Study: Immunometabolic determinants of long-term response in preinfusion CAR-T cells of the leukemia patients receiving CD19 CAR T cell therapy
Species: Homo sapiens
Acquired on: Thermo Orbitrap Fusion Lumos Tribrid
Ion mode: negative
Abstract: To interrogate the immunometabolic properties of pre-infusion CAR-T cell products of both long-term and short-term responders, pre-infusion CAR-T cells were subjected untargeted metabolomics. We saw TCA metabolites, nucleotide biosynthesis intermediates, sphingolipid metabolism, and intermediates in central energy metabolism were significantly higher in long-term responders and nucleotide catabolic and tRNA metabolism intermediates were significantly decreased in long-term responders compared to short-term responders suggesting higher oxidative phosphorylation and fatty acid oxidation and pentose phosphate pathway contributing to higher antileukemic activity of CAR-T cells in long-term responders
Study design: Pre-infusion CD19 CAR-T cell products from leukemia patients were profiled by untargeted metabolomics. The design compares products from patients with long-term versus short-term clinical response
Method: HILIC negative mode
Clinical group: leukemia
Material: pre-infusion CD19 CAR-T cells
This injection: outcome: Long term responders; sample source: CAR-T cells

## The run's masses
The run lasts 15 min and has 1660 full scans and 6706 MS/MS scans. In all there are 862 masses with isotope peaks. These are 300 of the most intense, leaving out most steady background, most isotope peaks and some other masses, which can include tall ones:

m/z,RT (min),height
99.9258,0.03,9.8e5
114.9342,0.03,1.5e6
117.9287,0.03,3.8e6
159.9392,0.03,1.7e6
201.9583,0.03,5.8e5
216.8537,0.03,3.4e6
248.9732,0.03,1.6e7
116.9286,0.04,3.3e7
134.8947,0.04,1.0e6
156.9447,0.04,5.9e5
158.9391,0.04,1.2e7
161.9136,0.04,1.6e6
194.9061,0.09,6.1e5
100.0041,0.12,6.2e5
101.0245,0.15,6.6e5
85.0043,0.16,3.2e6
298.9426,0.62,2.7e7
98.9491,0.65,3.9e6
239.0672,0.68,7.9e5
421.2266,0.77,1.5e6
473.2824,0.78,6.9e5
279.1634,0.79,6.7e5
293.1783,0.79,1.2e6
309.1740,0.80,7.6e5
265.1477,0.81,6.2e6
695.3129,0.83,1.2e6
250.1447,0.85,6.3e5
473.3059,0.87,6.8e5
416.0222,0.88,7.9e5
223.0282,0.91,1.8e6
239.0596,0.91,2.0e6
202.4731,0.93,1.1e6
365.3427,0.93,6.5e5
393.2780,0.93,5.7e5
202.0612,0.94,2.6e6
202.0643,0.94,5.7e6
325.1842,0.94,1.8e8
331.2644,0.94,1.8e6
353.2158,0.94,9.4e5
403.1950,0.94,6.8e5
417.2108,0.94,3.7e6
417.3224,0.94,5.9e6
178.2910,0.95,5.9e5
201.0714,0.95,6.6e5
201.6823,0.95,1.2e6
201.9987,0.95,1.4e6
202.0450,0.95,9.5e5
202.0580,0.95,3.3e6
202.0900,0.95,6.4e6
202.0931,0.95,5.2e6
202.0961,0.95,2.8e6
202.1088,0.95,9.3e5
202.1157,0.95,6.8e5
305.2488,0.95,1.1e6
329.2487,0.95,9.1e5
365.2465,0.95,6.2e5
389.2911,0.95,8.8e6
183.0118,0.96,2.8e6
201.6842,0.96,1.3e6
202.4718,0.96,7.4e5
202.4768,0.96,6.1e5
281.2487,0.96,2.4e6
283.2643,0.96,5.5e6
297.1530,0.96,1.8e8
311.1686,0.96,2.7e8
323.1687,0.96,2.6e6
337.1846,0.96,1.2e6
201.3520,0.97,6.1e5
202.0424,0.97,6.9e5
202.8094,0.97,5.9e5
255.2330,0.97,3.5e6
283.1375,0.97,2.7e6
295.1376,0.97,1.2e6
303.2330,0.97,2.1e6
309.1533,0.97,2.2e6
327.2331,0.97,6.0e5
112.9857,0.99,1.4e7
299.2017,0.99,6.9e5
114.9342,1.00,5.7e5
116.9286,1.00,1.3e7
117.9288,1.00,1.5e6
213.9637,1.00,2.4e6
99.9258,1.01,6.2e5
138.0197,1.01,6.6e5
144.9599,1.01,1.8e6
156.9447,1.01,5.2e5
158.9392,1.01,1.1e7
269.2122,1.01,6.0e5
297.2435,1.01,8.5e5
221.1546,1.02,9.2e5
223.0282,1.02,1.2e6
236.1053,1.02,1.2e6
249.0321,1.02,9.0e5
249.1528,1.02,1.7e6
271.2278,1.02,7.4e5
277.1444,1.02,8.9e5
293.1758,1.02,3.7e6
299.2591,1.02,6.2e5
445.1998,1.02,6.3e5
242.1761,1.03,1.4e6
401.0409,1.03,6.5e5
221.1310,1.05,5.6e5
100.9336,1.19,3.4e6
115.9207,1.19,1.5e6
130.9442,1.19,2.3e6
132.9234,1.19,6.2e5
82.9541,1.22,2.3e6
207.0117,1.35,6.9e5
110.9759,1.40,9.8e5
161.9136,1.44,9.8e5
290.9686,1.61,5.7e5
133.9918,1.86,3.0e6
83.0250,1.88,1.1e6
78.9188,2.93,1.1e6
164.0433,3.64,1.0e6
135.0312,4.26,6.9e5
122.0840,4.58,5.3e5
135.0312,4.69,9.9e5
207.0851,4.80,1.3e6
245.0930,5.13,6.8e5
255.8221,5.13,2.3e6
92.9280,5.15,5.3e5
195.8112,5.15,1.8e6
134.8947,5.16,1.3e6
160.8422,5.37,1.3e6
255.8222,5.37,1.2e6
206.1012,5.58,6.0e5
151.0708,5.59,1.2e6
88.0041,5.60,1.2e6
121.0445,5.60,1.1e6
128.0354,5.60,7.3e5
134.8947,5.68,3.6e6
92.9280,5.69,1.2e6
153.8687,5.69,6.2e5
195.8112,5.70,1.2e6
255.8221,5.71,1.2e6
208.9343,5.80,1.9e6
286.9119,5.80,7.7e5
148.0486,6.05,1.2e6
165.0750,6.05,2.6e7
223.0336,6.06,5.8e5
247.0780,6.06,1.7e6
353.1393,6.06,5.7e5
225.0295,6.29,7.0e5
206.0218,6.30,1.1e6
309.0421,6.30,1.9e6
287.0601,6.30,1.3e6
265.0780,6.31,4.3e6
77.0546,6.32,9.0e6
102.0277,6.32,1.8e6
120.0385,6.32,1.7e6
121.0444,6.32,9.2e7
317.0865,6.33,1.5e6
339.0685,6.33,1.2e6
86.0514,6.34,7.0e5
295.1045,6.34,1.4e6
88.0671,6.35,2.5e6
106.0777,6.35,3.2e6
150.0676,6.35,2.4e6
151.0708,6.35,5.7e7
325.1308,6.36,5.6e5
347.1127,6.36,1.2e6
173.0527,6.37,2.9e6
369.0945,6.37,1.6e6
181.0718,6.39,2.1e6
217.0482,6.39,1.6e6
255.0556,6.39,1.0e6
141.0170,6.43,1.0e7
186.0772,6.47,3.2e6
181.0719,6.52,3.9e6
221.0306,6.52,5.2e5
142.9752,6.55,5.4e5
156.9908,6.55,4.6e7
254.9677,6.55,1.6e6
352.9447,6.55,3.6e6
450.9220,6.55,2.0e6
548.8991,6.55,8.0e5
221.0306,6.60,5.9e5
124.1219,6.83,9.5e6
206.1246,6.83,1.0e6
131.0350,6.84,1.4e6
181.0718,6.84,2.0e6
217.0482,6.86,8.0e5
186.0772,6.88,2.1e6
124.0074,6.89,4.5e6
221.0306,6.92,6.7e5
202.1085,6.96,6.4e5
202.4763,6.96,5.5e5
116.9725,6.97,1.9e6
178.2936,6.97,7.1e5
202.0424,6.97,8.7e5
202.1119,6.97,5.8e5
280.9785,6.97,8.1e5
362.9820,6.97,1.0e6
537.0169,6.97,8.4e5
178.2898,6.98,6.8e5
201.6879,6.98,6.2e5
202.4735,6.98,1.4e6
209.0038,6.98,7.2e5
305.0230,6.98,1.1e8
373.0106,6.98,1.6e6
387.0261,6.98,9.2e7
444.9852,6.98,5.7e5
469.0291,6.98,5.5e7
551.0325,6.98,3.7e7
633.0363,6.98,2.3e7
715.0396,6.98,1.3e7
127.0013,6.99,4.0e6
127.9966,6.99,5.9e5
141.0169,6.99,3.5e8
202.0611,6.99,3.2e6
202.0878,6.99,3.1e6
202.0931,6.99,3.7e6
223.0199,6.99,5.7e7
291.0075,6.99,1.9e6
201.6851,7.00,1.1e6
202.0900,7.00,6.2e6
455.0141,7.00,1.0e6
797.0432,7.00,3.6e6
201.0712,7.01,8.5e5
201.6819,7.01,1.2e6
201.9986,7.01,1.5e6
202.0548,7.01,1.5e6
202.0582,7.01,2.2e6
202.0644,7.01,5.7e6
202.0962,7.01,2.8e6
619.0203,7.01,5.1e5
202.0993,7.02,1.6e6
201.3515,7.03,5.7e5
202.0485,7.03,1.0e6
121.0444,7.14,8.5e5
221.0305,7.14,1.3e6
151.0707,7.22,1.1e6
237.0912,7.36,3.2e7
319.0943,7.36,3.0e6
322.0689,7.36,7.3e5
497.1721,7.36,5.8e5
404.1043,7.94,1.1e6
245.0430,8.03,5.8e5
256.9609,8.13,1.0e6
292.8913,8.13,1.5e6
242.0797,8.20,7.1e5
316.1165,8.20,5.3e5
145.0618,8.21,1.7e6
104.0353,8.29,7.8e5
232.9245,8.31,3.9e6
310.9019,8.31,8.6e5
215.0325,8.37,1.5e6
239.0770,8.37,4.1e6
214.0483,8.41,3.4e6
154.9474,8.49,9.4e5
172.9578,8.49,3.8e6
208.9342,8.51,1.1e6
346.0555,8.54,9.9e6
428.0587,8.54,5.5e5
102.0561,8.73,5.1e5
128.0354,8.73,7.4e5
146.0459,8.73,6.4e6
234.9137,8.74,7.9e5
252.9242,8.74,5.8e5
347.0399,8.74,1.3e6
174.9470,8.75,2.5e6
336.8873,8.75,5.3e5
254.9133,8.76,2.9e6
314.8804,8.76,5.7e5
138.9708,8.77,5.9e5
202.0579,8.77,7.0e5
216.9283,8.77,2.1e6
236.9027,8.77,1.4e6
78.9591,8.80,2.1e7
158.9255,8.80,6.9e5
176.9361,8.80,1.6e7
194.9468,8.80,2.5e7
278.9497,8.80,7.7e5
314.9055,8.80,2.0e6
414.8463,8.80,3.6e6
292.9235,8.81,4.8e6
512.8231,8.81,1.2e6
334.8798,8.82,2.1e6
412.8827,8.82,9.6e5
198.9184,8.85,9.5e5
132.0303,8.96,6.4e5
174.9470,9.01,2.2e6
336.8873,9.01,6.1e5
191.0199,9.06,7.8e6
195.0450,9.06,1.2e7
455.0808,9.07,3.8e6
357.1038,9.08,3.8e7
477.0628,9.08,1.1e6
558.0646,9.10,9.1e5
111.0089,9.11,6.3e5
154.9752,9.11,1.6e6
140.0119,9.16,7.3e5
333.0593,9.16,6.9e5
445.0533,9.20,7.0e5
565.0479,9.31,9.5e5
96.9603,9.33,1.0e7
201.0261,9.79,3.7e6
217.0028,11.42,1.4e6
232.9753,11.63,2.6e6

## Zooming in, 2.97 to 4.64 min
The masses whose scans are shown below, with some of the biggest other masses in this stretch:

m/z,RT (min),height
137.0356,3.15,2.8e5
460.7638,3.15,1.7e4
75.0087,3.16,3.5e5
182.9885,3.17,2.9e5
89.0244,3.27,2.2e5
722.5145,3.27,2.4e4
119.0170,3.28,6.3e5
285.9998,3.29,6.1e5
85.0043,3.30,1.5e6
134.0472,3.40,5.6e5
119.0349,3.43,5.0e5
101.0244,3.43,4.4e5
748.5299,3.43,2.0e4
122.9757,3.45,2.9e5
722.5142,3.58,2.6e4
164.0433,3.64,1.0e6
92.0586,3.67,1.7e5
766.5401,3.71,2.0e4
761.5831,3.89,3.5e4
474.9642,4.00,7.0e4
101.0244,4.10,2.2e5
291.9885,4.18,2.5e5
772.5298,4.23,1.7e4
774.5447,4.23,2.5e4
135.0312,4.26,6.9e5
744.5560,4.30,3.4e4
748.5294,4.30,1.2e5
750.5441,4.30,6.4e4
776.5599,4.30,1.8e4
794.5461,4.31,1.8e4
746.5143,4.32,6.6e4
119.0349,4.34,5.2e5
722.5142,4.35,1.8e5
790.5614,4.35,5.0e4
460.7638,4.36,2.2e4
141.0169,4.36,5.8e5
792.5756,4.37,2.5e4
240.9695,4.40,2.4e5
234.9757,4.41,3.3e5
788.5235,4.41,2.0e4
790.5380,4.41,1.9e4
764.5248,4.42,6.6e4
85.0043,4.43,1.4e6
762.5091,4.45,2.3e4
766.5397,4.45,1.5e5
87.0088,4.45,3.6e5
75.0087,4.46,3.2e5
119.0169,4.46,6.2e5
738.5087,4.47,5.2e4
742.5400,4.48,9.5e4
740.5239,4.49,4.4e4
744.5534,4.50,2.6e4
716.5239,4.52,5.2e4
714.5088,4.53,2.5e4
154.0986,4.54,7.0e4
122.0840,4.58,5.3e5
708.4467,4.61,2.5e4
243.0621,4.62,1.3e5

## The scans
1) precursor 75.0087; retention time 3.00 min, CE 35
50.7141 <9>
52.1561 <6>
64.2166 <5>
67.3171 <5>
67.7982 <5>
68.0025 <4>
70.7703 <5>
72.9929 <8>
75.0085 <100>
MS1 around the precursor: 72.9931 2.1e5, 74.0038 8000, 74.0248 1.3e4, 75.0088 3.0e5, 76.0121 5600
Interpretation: Ion C2H3O3-, likely [M-H]- of C2H4O3; structure open.

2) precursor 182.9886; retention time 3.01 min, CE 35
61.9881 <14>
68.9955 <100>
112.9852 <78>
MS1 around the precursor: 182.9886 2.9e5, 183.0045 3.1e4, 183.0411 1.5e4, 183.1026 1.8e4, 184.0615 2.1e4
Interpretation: Ion formula C3HF6O2-; adduct and structure open.
Peak assignments:
m/z 112.9852 C2F3O2- loss of CHF3
m/z 68.9955 CF3-

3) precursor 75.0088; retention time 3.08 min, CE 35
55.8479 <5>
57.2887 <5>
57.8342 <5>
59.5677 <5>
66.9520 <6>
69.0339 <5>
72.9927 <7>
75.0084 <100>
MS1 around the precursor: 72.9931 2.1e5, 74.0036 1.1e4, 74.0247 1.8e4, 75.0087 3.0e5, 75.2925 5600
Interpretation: Ion C2H3O3-, likely [M-H]- of C2H4O3; structure open.

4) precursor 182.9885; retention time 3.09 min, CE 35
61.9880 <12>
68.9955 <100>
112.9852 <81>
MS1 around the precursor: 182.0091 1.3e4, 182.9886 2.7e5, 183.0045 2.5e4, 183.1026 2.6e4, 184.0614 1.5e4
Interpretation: Ion formula C3HF6O2-; adduct and structure open.
Peak assignments:
m/z 112.9852 C2F3O2- loss of CHF3
m/z 68.9955 CF3-

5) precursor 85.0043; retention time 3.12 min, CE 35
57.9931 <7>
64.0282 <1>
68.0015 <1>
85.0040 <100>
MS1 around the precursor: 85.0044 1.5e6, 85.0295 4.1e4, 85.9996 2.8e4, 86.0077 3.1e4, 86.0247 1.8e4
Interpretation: Ion C2HN2O2-, likely [M-H]- of C2H2N2O2; structure open.
Peak assignments:
m/z 85.0040 precursor
m/z 68.0015 C2N2O-•
m/z 57.9931 CNO2- loss of HCN
Chance of each structure for C2H2N2O2 [M-H]-:
1-cyano-N-hydroxyformamide, N#CC(=O)NO 23%
none of these 77%

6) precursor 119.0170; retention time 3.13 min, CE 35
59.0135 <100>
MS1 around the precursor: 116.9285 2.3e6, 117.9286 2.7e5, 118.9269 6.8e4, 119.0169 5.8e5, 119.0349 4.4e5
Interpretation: Ion C4H7O2S-, likely [M-H]- of C4H8O2S; structure open.
Peak assignments:
m/z 59.0135 C2H3O2- loss of C2H4S
Chance of each structure for C4H8O2S [M-H]-:
3-(Methylthio)propionic acid, CSCCC(=O)O 21%
2-sulfanylethyl acetate, CC(=O)OCCS 3%
none of these 76%

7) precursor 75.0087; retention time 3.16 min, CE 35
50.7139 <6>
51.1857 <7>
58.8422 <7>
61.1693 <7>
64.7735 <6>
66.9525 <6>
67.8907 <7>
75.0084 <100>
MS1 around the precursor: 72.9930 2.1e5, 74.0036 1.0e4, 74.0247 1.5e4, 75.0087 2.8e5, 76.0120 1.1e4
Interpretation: Ion formula C2H3O3-; adduct and structure open. This scan alone may not settle the call.

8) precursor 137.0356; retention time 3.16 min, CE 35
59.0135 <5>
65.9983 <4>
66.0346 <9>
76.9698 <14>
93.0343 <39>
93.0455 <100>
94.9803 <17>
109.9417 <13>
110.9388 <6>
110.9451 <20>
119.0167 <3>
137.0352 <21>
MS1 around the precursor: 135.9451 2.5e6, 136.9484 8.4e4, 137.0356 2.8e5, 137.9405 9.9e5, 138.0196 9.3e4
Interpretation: Ion formula C6H5N2O2-; adduct and structure open.

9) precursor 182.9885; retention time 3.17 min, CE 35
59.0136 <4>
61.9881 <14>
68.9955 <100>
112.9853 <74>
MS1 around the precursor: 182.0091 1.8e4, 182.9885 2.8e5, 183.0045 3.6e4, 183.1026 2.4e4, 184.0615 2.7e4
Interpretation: Ion formula C3HF6O2-; adduct and structure open.
Peak assignments:
m/z 112.9853 C2F3O2- loss of CHF3
m/z 68.9955 CF3-

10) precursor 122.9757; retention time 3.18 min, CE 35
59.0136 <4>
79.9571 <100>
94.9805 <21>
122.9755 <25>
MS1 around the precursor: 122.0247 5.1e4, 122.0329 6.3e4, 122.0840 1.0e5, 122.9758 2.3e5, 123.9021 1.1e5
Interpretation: Ion formula C2H3O4S-; adduct and structure open.
Peak assignments:
m/z 122.9755 precursor
m/z 94.9805 CH3O3S- loss of CO
m/z 59.0136 C2H3O2- loss of O2S

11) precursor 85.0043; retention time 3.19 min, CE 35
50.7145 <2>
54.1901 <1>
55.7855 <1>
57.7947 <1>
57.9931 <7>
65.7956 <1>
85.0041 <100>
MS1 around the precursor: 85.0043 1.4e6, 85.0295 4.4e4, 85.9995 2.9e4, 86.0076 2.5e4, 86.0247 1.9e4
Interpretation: Ion C2HN2O2-, likely [M-H]- of C2H2N2O2; structure open. This scan alone may not settle the call.
Peak assignments:
m/z 85.0041 precursor
m/z 57.9931 CNO2- loss of HCN
Chance of each structure for C2H2N2O2 [M-H]-:
1-cyano-N-hydroxyformamide, N#CC(=O)NO 24%
none of these 76%

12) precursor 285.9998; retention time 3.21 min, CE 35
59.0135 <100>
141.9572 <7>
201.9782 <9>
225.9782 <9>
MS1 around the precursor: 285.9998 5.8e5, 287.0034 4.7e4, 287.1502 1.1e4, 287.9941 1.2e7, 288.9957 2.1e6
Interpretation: Candidate ion formulas, none certain: C6H10ClN3O6P- 0.10; C5H10N3O7P2- 0.09. Small ions: 59.0135 C2H3O2-.

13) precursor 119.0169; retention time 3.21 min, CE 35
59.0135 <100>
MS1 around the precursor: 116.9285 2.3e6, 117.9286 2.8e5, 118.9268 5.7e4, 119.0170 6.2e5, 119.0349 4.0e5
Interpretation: Ion C4H7O2S-, likely [M-H]- of C4H8O2S; structure open.
Peak assignments:
m/z 59.0135 C2H3O2- loss of C2H4S
Chance of each structure for C4H8O2S [M-H]-:
3-(Methylthio)propionic acid, CSCCC(=O)O 21%
2-sulfanylethyl acetate, CC(=O)OCCS 3%
none of these 76%

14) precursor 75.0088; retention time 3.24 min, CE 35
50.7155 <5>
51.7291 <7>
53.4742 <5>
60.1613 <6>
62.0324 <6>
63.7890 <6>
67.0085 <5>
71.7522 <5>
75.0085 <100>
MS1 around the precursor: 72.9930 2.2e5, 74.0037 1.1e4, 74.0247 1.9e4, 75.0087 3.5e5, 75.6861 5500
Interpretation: Ion formula C2H3O3-; adduct and structure open. This scan alone may not settle the call.

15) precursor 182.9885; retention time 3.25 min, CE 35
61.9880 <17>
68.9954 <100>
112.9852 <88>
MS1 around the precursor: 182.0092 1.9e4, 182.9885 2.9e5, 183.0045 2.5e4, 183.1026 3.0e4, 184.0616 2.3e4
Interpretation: Ion formula C3HF6O2-; adduct and structure open. Class: Organooxygen compounds.
Peak assignments:
m/z 112.9852 C2F3O2- loss of CHF3
m/z 68.9954 CF3-

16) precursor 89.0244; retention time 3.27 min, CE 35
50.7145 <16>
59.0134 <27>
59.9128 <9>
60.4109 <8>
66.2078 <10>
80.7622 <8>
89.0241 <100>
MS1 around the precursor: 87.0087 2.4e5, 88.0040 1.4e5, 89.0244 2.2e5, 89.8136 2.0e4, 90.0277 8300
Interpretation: Ion formula C3H5O3-; adduct and structure open. This scan alone may not settle the call.

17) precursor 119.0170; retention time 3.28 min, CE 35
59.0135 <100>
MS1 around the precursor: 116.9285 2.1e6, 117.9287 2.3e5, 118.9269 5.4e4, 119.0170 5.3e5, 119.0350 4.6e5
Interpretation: Ion C4H7O2S-, likely [M-H]- of C4H8O2S; structure open. The spectrum may be mixed.
Peak assignments:
m/z 59.0135 C2H3O2- loss of C2H4S
Chance of each structure for C4H8O2S [M-H]-:
3-(Methylthio)propionic acid, CSCCC(=O)O 21%
2-sulfanylethyl acetate, CC(=O)OCCS 3%
none of these 76%

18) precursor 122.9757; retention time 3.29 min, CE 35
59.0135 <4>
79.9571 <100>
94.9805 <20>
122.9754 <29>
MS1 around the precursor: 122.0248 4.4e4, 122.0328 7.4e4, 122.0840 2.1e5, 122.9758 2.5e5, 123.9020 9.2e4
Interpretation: Ion formula C2H3O4S-; adduct and structure open.
Peak assignments:
m/z 122.9754 precursor
m/z 94.9805 CH3O3S- loss of CO

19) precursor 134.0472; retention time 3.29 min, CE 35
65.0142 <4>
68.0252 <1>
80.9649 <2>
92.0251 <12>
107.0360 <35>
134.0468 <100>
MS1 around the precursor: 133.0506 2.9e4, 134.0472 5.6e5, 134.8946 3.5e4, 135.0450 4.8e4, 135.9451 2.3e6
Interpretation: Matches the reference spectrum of Adenine. Formula C5H5N5, ion [M-H]-, structure Nc1ncnc2[nH]cnc12.
Peak assignments:
m/z 134.0468 precursor
m/z 107.0360 C4H3N4- loss of HCN
m/z 92.0251 C4H2N3- loss of CH2N2
m/z 65.0142 C3HN2- loss of C2H3N3

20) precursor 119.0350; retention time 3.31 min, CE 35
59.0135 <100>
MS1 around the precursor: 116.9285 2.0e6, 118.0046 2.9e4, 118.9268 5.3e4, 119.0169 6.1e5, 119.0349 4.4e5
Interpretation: Ion formula C4H7O4-; adduct and structure open. The spectrum may be mixed.
Peak assignments:
m/z 59.0135 C2H3O2- loss of C2H4O2

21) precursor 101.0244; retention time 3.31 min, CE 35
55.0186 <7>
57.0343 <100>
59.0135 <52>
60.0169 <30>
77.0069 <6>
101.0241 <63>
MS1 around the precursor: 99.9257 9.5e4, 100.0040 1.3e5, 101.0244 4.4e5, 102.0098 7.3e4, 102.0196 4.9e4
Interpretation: Ion formula C4H5O3-; adduct and structure open.
Peak assignments:
m/z 101.0241 precursor
m/z 59.0135 C2H3O2- loss of C2H2O
m/z 57.0343 C3H5O- loss of CO2
m/z 55.0186 C3H3O- loss of CH2O2

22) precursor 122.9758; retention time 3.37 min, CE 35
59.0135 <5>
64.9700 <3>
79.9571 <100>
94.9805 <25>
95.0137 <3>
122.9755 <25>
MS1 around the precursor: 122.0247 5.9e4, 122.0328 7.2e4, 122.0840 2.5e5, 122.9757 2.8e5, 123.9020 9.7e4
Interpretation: Ion formula C2H3O4S-; adduct and structure open.
Peak assignments:
m/z 122.9755 precursor
m/z 94.9805 CH3O3S- loss of CO
m/z 59.0135 C2H3O2- loss of O2S

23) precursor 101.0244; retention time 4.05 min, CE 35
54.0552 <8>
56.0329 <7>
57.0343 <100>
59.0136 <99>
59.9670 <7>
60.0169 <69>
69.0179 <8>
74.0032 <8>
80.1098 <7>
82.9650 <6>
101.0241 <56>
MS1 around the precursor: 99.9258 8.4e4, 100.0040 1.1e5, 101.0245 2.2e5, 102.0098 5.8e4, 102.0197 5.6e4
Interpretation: Ion formula C4H5O3-; adduct and structure open. This scan alone may not settle the call.
Peak assignments:
m/z 101.0241 precursor
m/z 59.0136 C2H3O2- loss of C2H2O
m/z 57.0343 C3H5O- loss of CO2

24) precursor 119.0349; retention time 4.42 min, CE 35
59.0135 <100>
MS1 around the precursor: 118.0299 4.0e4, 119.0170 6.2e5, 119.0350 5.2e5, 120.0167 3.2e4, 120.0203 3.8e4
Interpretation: Ion formula C4H7O4-; adduct and structure open. This scan alone may not settle the call. The spectrum may be mixed.
Peak assignments:
m/z 59.0135 C2H3O2- loss of C2H4O2

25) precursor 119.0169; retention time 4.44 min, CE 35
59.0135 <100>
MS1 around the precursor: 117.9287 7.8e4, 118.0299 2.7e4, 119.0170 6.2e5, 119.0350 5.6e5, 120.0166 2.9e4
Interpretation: Ion C4H7O2S-, likely [M-H]- of C4H8O2S; structure open. This scan alone may not settle the call. The spectrum may be mixed.
Peak assignments:
m/z 59.0135 C2H3O2- loss of C2H4S
Chance of each structure for C4H8O2S [M-H]-:
3-(Methylthio)propionic acid, CSCCC(=O)O 25%
2-sulfanylethyl acetate, CC(=O)OCCS 3%
none of these 72%

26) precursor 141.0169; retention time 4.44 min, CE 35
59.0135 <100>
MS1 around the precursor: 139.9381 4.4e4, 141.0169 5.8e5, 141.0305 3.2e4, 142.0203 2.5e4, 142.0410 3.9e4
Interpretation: Ion C4H6NaO4-, likely [M+Na-2H]- of C4H8O4; structure open. This ion alone may not settle the call.
Peak assignments:
m/z 59.0135 C2H3O2- loss of C2H3NaO2

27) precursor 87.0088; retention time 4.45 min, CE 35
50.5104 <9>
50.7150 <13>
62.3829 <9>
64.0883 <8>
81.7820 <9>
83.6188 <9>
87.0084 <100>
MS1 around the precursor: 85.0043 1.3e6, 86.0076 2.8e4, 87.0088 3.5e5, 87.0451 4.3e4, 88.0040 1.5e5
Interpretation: Best ion formula, uncertain: C3H3O3-. This scan alone may not settle the call.

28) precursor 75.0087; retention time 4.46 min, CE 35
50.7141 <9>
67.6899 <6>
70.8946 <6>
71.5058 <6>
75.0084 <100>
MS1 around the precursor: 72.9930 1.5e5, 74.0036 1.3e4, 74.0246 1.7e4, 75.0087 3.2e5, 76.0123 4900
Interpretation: Ion formula C2H3O3-; adduct and structure open. This scan alone may not settle the call.

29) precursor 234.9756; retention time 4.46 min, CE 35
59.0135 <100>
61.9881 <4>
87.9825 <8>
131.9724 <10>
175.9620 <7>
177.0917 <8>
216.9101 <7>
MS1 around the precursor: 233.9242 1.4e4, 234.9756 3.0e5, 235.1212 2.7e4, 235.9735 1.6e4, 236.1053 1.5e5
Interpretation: Candidate ion formulas, none certain: C6H4ClN2O6- 0.22. Small ions: 59.0135 C2H3O2-.

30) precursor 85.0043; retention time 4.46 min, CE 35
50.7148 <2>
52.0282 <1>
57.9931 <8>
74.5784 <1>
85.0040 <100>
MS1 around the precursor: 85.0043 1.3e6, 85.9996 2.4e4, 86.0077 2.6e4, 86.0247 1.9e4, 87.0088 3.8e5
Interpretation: Ion C2HN2O2-, likely [M-H]- of C2H2N2O2; structure open. This scan alone may not settle the call.
Peak assignments:
m/z 85.0040 precursor
m/z 57.9931 CNO2- loss of HCN
Chance of each structure for C2H2N2O2 [M-H]-:
1-cyano-N-hydroxyformamide, N#CC(=O)NO 43%
Furoxan, [O-][n+]1ccno1 6%
N-(2-hydroxyiminoethenylidene)hydroxylamine, ON=C=C=NO 3%
none of these 48%

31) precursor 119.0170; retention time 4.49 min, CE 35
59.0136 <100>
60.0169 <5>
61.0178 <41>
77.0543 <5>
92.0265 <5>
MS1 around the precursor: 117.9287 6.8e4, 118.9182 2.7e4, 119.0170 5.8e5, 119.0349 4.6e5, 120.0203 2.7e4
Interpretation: Ion C4H7O2S-, likely [M-H]- of C4H8O2S; structure open. This scan alone may not settle the call.
Peak assignments:
m/z 59.0136 C2H3O2- loss of C2H4S
Chance of each structure for C4H8O2S [M-H]-:
3-(Methylthio)propionic acid, CSCCC(=O)O 25%
2-sulfanylethyl acetate, CC(=O)OCCS 3%
none of these 72%

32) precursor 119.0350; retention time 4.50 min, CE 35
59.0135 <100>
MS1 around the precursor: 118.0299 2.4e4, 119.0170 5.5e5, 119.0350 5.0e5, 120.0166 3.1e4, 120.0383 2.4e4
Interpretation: Ion formula C4H7O4-; adduct and structure open. This scan alone may not settle the call. The spectrum may be mixed.
Peak assignments:
m/z 59.0135 C2H3O2- loss of C2H4O2

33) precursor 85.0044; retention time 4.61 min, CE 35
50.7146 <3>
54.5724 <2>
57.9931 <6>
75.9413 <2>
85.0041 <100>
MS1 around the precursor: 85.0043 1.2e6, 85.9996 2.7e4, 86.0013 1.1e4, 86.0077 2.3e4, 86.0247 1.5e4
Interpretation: Ion C2HN2O2-, likely [M-H]- of C2H2N2O2; structure open. This scan alone may not settle the call.
Peak assignments:
m/z 85.0041 precursor
m/z 57.9931 CNO2- loss of HCN

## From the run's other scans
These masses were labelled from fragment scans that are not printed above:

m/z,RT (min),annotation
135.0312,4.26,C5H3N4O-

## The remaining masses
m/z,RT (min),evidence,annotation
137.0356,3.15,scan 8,probably C6H5N2O2-
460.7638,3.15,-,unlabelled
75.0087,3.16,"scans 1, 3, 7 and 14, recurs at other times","probably C2H4O3 [M-H]- (perhaps background, or a peak's tail)"
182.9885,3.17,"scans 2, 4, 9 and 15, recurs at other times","C3HF6O2- (perhaps background, or a peak's tail)"
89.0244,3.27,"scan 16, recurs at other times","probably C3H5O3- (perhaps background, or a peak's tail)"
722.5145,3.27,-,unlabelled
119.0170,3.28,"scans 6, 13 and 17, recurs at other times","probably C4H8O2S [M-H]- (perhaps background, or a peak's tail)"
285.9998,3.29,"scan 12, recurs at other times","unlabelled (perhaps background, or a peak's tail)"
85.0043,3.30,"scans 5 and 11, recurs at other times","probably C2H2N2O2 [M-H]- (perhaps background, or a peak's tail)"
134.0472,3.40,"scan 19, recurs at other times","putatively Adenine, C5H5N5 [M-H]- (perhaps background, or a peak's tail)"
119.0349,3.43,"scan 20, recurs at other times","C4H7O4- (the spectrum may be mixed) (perhaps background, or a peak's tail)"
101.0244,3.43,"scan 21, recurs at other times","C4H5O3- (perhaps background, or a peak's tail)"
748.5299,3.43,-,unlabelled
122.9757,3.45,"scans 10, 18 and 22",C2H3O4S-
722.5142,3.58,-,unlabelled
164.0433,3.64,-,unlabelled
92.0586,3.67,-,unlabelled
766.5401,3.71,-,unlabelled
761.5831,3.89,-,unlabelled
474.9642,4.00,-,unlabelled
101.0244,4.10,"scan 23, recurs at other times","probably C4H5O3- (perhaps background, or a peak's tail)"
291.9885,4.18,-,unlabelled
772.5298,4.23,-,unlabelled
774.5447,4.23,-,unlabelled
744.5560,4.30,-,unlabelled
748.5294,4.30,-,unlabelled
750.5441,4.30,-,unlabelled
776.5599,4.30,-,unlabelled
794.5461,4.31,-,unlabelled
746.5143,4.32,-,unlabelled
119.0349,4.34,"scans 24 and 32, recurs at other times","probably C4H7O4- (the spectrum may be mixed) (perhaps background, or a peak's tail)"
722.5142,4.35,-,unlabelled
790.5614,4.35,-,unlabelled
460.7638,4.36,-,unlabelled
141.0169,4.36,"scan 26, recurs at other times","probably C4H8O4 [M+Na-2H]- (perhaps background, or a peak's tail)"
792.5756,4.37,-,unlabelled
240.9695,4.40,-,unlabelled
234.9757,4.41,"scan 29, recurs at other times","unlabelled (perhaps background, or a peak's tail)"
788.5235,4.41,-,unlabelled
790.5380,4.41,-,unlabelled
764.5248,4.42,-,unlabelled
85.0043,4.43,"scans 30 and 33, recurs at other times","probably C2H2N2O2 [M-H]- (perhaps background, or a peak's tail)"
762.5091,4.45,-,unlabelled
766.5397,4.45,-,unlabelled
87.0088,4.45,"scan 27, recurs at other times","tentatively C3H3O3- (perhaps background, or a peak's tail)"
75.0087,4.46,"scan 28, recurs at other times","probably C2H3O3- (perhaps background, or a peak's tail)"
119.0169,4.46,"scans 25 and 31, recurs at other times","probably C4H8O2S [M-H]- (the spectrum may be mixed) (perhaps background, or a peak's tail)"
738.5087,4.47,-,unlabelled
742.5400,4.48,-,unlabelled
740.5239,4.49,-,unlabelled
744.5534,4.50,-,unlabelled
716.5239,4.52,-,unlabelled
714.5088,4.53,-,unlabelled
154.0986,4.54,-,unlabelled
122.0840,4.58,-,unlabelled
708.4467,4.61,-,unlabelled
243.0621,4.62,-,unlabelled